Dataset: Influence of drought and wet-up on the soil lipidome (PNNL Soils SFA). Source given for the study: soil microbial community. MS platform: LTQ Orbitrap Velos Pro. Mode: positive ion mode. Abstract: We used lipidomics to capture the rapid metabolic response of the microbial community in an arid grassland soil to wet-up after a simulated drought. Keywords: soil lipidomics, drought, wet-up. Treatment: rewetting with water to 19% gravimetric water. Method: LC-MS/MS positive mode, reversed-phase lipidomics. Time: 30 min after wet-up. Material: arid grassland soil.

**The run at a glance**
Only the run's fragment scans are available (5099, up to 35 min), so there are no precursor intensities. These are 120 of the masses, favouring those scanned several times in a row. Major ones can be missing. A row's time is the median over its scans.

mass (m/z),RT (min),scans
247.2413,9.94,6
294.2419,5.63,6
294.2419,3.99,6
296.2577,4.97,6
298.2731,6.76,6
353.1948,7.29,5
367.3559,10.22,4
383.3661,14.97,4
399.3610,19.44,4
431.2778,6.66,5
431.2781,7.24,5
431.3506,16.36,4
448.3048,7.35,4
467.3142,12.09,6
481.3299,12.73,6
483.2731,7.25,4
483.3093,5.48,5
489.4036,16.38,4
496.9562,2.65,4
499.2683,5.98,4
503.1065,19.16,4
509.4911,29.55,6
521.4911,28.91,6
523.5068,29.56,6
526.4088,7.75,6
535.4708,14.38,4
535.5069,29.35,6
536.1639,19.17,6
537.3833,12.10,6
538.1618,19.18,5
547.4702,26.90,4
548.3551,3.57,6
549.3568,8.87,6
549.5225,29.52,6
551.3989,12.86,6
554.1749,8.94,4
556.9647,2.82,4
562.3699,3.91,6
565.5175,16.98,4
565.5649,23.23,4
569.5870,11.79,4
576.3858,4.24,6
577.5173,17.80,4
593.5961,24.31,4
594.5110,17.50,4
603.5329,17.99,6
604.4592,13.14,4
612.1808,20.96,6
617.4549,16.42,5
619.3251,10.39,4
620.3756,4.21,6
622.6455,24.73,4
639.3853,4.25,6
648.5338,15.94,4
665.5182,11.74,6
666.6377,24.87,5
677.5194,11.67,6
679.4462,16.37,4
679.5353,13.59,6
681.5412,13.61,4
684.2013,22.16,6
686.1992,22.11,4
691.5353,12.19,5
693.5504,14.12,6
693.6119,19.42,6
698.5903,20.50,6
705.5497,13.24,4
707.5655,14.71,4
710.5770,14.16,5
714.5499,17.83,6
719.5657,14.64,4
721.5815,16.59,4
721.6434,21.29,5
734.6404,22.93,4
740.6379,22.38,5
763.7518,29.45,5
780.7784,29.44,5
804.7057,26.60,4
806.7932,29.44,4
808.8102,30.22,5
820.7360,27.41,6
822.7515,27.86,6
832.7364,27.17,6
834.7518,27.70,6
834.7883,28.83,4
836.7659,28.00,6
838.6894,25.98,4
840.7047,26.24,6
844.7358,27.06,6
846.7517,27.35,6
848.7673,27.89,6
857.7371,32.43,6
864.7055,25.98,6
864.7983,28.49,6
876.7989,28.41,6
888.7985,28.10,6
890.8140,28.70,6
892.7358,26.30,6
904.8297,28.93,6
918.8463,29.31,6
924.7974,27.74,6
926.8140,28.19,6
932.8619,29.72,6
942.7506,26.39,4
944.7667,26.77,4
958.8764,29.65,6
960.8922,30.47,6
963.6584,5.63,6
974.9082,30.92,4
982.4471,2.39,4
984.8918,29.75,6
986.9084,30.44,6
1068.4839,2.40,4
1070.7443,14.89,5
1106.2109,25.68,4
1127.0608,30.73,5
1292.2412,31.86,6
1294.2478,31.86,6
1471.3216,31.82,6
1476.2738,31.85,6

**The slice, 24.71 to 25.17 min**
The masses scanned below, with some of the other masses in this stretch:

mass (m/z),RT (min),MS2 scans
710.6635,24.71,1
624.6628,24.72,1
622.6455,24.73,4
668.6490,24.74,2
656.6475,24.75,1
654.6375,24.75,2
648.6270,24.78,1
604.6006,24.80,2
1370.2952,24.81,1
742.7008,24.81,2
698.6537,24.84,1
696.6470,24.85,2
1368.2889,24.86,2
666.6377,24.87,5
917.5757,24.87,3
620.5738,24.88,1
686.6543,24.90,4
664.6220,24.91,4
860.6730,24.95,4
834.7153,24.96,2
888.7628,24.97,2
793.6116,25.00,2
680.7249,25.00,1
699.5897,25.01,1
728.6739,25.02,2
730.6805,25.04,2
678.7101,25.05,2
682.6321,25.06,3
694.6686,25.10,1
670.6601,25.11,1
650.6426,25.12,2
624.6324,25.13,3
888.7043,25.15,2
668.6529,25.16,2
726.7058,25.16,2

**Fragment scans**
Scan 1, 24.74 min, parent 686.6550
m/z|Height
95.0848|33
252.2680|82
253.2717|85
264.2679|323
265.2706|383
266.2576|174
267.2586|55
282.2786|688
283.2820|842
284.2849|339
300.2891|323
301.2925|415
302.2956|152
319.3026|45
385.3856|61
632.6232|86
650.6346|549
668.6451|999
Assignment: Tentative composition C42H86NO5+. The selected precursor is its M+2 isotope peak.

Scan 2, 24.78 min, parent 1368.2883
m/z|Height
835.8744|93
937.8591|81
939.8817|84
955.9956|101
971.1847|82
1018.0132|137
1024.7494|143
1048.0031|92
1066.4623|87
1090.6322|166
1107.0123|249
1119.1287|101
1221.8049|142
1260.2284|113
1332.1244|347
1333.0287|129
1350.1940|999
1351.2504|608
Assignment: The ion is C84H171N2O10+. Another ion of the same compound would help confirm this. Much of the strong signal is not assigned to this ion.

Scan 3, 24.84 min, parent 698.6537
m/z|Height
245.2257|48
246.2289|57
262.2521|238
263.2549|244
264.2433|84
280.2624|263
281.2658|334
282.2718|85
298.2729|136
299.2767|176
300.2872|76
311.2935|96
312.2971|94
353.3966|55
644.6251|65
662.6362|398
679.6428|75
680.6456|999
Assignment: Tentative composition C43H86NO5+. The selected precursor is its M+2 isotope peak.

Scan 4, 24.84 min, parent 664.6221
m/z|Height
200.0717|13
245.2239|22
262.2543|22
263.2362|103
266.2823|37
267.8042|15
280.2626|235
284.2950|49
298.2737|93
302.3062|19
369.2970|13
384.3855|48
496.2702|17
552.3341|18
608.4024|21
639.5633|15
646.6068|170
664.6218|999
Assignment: Probably Cer 42:2;O3, C42H81NO4, as [M+H]+. This scan alone may not settle the call. (p = 0.80).
Peak formulas, by exact mass:
- 664.6218 = C42H82NO4+ precursor
- 298.2737 = C18H36NO2+
- 284.2950 = C18H38NO+
- 280.2626 = C18H34NO+
- 266.2823 = C18H36N+
- 263.2362 = C18H31O+

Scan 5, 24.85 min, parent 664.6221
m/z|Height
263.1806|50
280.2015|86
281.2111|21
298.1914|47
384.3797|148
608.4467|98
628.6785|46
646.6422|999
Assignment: Tentative composition C42H82NO4+. This scan alone may not settle the call. Much of the strong signal is not assigned to this ion.

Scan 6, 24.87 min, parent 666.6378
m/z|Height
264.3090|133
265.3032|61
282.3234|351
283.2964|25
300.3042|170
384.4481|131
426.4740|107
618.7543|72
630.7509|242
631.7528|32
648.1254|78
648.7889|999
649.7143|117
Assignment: The ion is C42H84NO4+. This scan alone may not settle the call. Much of the strong signal is not assigned to this ion.

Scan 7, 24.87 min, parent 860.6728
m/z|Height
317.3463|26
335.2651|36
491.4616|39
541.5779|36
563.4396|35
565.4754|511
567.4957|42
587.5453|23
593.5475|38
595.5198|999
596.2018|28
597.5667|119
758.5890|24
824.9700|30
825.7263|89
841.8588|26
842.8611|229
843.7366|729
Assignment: Tentative composition C55H90NO6+. (p = 0.55).
Peak formulas, by exact mass:
- 595.5198 = C44H67+
- 567.4957 = C35H67O5+
- 565.4754 = C42H61+

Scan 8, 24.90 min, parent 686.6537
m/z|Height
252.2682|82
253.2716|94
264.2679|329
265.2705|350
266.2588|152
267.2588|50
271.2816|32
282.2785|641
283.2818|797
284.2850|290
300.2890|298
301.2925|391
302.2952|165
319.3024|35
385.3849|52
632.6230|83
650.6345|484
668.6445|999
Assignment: Tentative composition C42H86NO5+. The selected precursor is its M+2 isotope peak.

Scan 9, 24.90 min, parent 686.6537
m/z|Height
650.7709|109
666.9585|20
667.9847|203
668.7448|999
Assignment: Likely inorganic or metal-containing ion. This scan alone may not settle the call. (p = 0.78)

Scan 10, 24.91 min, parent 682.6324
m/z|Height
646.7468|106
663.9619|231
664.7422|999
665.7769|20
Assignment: Tentative composition C42H84NO5+.

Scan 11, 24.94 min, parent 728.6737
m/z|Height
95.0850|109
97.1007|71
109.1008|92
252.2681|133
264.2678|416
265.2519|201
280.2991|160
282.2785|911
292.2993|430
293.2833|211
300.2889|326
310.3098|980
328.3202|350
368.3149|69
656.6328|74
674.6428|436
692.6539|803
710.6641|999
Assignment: A weak lead: Cer 44:0;O5, C44H89NO6, [M+H]+. (p = 0.56).
Peak formulas, by exact mass:
- 710.6641 = C44H88NO5+ (H2O lost)
- 692.6539 = C44H86NO4+ (2 H2O lost)
- 674.6428 = C44H84NO3+ (3 H2O lost)
- 656.6328 = C44H82NO2+
- 368.3149 = C22H42NO3+
- 328.3202 = C20H42NO2+
- 310.3098 = C20H40NO+
- 300.2889 = C18H38NO2+
- 293.2833 = C20H37O+
- 292.2993 = C20H38N+
- 282.2785 = C18H36NO+
- 280.2991 = C19H38N+
- 265.2519 = C18H33O+
- 264.2678 = C18H34N+
- 252.2681 = C17H34N+
- 109.1008 = C8H13+
- 97.1007 = C7H13+
- 95.0850 = C7H11+

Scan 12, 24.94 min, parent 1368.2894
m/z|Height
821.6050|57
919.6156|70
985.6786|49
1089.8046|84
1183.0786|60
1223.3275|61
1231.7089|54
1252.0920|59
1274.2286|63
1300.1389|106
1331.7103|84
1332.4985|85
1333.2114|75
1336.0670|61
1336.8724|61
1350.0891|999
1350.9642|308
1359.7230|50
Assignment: The ion is C84H171N2O10+. Another ion of the same compound would help confirm this. Much of the strong signal is not assigned to this ion.

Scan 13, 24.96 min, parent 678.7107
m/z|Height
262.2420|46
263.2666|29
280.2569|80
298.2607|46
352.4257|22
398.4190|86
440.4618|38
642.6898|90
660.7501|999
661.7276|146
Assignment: Likely inorganic or metal-containing ion. This scan alone may not settle the call. (p = 0.78)

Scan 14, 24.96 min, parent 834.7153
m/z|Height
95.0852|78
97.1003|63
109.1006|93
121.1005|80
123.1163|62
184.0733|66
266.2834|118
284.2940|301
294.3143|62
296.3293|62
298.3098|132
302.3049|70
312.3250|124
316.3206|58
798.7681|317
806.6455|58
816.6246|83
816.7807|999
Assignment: By mass alone: 123.1163 C9H15+, 121.1005 C9H13+, 109.1006 C8H13+, 97.1003 C7H13+, 95.0852 C7H11+.

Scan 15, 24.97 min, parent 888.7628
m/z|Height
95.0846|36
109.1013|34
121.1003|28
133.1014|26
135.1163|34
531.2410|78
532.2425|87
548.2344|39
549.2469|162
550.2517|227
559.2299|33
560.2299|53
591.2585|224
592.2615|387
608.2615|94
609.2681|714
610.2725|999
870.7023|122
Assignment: Tentative composition C55H102NO7+. Much of the strong signal is not assigned to this ion.

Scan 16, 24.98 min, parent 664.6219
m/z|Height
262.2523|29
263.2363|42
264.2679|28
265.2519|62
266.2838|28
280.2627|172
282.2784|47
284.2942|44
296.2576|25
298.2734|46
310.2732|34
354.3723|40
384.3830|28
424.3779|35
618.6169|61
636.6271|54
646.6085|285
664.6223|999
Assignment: Probably Cer 42:2;O3, C42H81NO4, as [M+H]+. (p = 0.86).
Peak formulas, by exact mass:
- 664.6223 = C42H82NO4+ precursor
- 646.6085 = C42H80NO3+ (H2O lost)
- 636.6271 = C41H82NO3+ (CO lost)
- 618.6169 = C41H80NO2+ (CH2O2 lost)
- 424.3779 = C26H50NO3+
- 384.3830 = C24H50NO2+
- 354.3723 = C23H48NO+
- 310.2732 = C19H36NO2+
- 298.2734 = C18H36NO2+
- 296.2576 = C18H34NO2+
- 284.2942 = C18H38NO+
- 282.2784 = C18H36NO+
- 280.2627 = C18H34NO+
- 266.2838 = C18H36N+
- 265.2519 = C18H33O+
- 264.2679 = C18H34N+
- 263.2363 = C18H31O+
- 262.2523 = C18H32N+

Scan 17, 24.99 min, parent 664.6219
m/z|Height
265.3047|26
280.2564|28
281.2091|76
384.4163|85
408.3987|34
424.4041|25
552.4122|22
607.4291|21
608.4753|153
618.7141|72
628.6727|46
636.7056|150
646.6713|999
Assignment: Tentative composition C42H82NO4+. This scan alone may not settle the call. Much of the strong signal is not assigned to this ion.

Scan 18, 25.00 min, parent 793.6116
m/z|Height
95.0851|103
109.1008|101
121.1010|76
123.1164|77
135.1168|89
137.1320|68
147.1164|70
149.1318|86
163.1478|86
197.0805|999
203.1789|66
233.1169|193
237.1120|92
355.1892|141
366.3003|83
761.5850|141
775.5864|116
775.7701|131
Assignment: Losses from the precursor: CH4O to 761.5850. By mass alone: 163.1478 C12H19+, 149.1318 C11H17+, 147.1164 C11H15+, 137.1320 C10H17+, 135.1168 C10H15+, 123.1164 C9H15+, 121.1010 C9H13+, 109.1008 C8H13+, 95.0851 C7H11+.

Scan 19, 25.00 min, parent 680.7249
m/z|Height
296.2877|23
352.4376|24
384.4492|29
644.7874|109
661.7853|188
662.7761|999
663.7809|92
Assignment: Likely inorganic or metal-containing ion. (p = 0.80)

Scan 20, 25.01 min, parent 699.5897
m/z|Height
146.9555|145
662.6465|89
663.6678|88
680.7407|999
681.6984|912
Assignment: The ion is C45H79O5+. This scan alone may not settle the call. Much of the strong signal is not assigned to this ion.

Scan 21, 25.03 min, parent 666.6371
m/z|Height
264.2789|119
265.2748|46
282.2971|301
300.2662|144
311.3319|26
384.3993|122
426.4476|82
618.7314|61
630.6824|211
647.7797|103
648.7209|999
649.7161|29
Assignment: Tentative composition C42H84NO4+. Much of the strong signal is not assigned to this ion.

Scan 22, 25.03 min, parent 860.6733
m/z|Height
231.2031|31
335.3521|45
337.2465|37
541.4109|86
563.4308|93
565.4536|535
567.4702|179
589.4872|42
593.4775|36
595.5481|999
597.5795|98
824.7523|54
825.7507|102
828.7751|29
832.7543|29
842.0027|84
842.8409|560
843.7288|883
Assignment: Tentative composition C55H90NO6+. This scan alone may not settle the call.

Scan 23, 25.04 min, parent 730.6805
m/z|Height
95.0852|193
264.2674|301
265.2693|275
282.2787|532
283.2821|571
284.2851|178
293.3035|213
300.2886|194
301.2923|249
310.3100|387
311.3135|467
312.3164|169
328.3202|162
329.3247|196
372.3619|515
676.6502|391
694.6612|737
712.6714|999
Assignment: Tentative composition C44H90NO6+. The selected precursor is its M+2 isotope peak.

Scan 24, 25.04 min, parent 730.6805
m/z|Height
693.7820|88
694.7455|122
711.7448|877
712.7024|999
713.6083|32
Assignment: Tentative composition C44H90NO6+. The selected precursor is its M+2 isotope peak.

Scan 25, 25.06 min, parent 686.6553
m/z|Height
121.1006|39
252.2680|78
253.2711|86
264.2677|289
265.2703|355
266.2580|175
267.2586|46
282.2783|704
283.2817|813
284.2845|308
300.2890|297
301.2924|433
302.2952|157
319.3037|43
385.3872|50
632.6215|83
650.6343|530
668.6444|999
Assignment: Tentative composition C42H86NO5+. The selected precursor is its M+2 isotope peak.

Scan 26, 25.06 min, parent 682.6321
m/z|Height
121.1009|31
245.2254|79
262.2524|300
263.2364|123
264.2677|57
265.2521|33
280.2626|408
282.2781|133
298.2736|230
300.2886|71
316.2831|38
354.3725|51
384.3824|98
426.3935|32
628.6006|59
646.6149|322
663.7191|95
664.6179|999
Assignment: The ion is C42H84NO5+.

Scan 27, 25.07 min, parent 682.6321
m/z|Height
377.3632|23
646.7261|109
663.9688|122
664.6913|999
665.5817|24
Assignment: Likely inorganic or metal-containing ion. (p = 0.80)

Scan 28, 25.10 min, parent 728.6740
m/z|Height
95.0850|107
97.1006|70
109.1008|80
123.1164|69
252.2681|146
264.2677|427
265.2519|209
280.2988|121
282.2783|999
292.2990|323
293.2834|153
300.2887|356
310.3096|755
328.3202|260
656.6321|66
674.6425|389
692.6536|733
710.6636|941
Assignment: A weak lead: Cer 44:0;O5, C44H89NO6, [M+H]+. (p = 0.56).
Peak formulas, by exact mass:
- 710.6636 = C44H88NO5+ (H2O lost)
- 692.6536 = C44H86NO4+ (2 H2O lost)
- 674.6425 = C44H84NO3+ (3 H2O lost)
- 656.6321 = C44H82NO2+
- 328.3202 = C20H42NO2+
- 310.3096 = C20H40NO+
- 300.2887 = C18H38NO2+
- 293.2834 = C20H37O+
- 292.2990 = C20H38N+
- 282.2783 = C18H36NO+
- 280.2988 = C19H38N+
- 265.2519 = C18H33O+
- 264.2677 = C18H34N+
- 252.2681 = C17H34N+
- 123.1164 = C9H15+
- 109.1008 = C8H13+
- 97.1006 = C7H13+
- 95.0850 = C7H11+

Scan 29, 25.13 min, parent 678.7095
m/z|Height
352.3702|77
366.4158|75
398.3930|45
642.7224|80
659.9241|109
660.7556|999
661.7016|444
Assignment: Likely inorganic or metal-containing ion. This scan alone may not settle the call. (p = 0.78)

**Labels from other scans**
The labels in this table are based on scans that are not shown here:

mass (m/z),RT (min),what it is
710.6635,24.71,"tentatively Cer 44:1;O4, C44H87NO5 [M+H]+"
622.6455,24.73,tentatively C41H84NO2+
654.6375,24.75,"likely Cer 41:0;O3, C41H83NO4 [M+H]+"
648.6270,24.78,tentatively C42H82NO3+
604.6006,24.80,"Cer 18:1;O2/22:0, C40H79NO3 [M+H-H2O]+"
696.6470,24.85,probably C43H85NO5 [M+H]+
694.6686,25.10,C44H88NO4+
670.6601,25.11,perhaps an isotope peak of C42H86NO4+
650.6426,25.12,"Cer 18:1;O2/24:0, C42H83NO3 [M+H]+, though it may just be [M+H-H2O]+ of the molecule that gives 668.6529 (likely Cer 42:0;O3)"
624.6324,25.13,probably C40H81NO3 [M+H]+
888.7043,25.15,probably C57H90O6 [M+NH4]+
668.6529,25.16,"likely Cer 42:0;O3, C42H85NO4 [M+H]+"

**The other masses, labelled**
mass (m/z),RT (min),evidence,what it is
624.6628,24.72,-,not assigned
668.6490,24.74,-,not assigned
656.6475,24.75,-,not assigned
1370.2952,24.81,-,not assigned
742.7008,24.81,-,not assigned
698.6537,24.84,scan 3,perhaps an isotope peak of C43H86NO5+
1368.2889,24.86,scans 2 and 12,probably C84H171N2O10+ (the spectrum may be mixed)
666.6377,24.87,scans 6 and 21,probably C42H84NO4+ (the spectrum may be mixed)
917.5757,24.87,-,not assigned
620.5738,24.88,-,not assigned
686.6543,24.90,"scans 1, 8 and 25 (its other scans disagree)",perhaps an isotope peak of C42H86NO5+
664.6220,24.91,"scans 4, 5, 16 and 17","likely Cer 42:2;O3, C42H81NO4 [M+H]+"
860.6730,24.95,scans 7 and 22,tentatively C55H90NO6+
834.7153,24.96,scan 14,not assigned
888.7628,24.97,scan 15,tentatively C55H102NO7+ (the spectrum may be mixed)
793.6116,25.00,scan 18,not assigned
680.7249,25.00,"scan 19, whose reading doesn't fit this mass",not assigned
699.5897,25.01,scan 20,probably C45H79O5+ (the spectrum may be mixed)
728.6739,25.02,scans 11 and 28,"tentatively Cer 44:0;O5, C44H89NO6 [M+H]+"
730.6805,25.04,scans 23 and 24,perhaps an isotope peak of C44H90NO6+
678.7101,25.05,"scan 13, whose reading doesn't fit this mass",not assigned
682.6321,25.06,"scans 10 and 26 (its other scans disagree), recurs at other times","tentatively C42H84NO5+ (perhaps background, or a peak's tail)"
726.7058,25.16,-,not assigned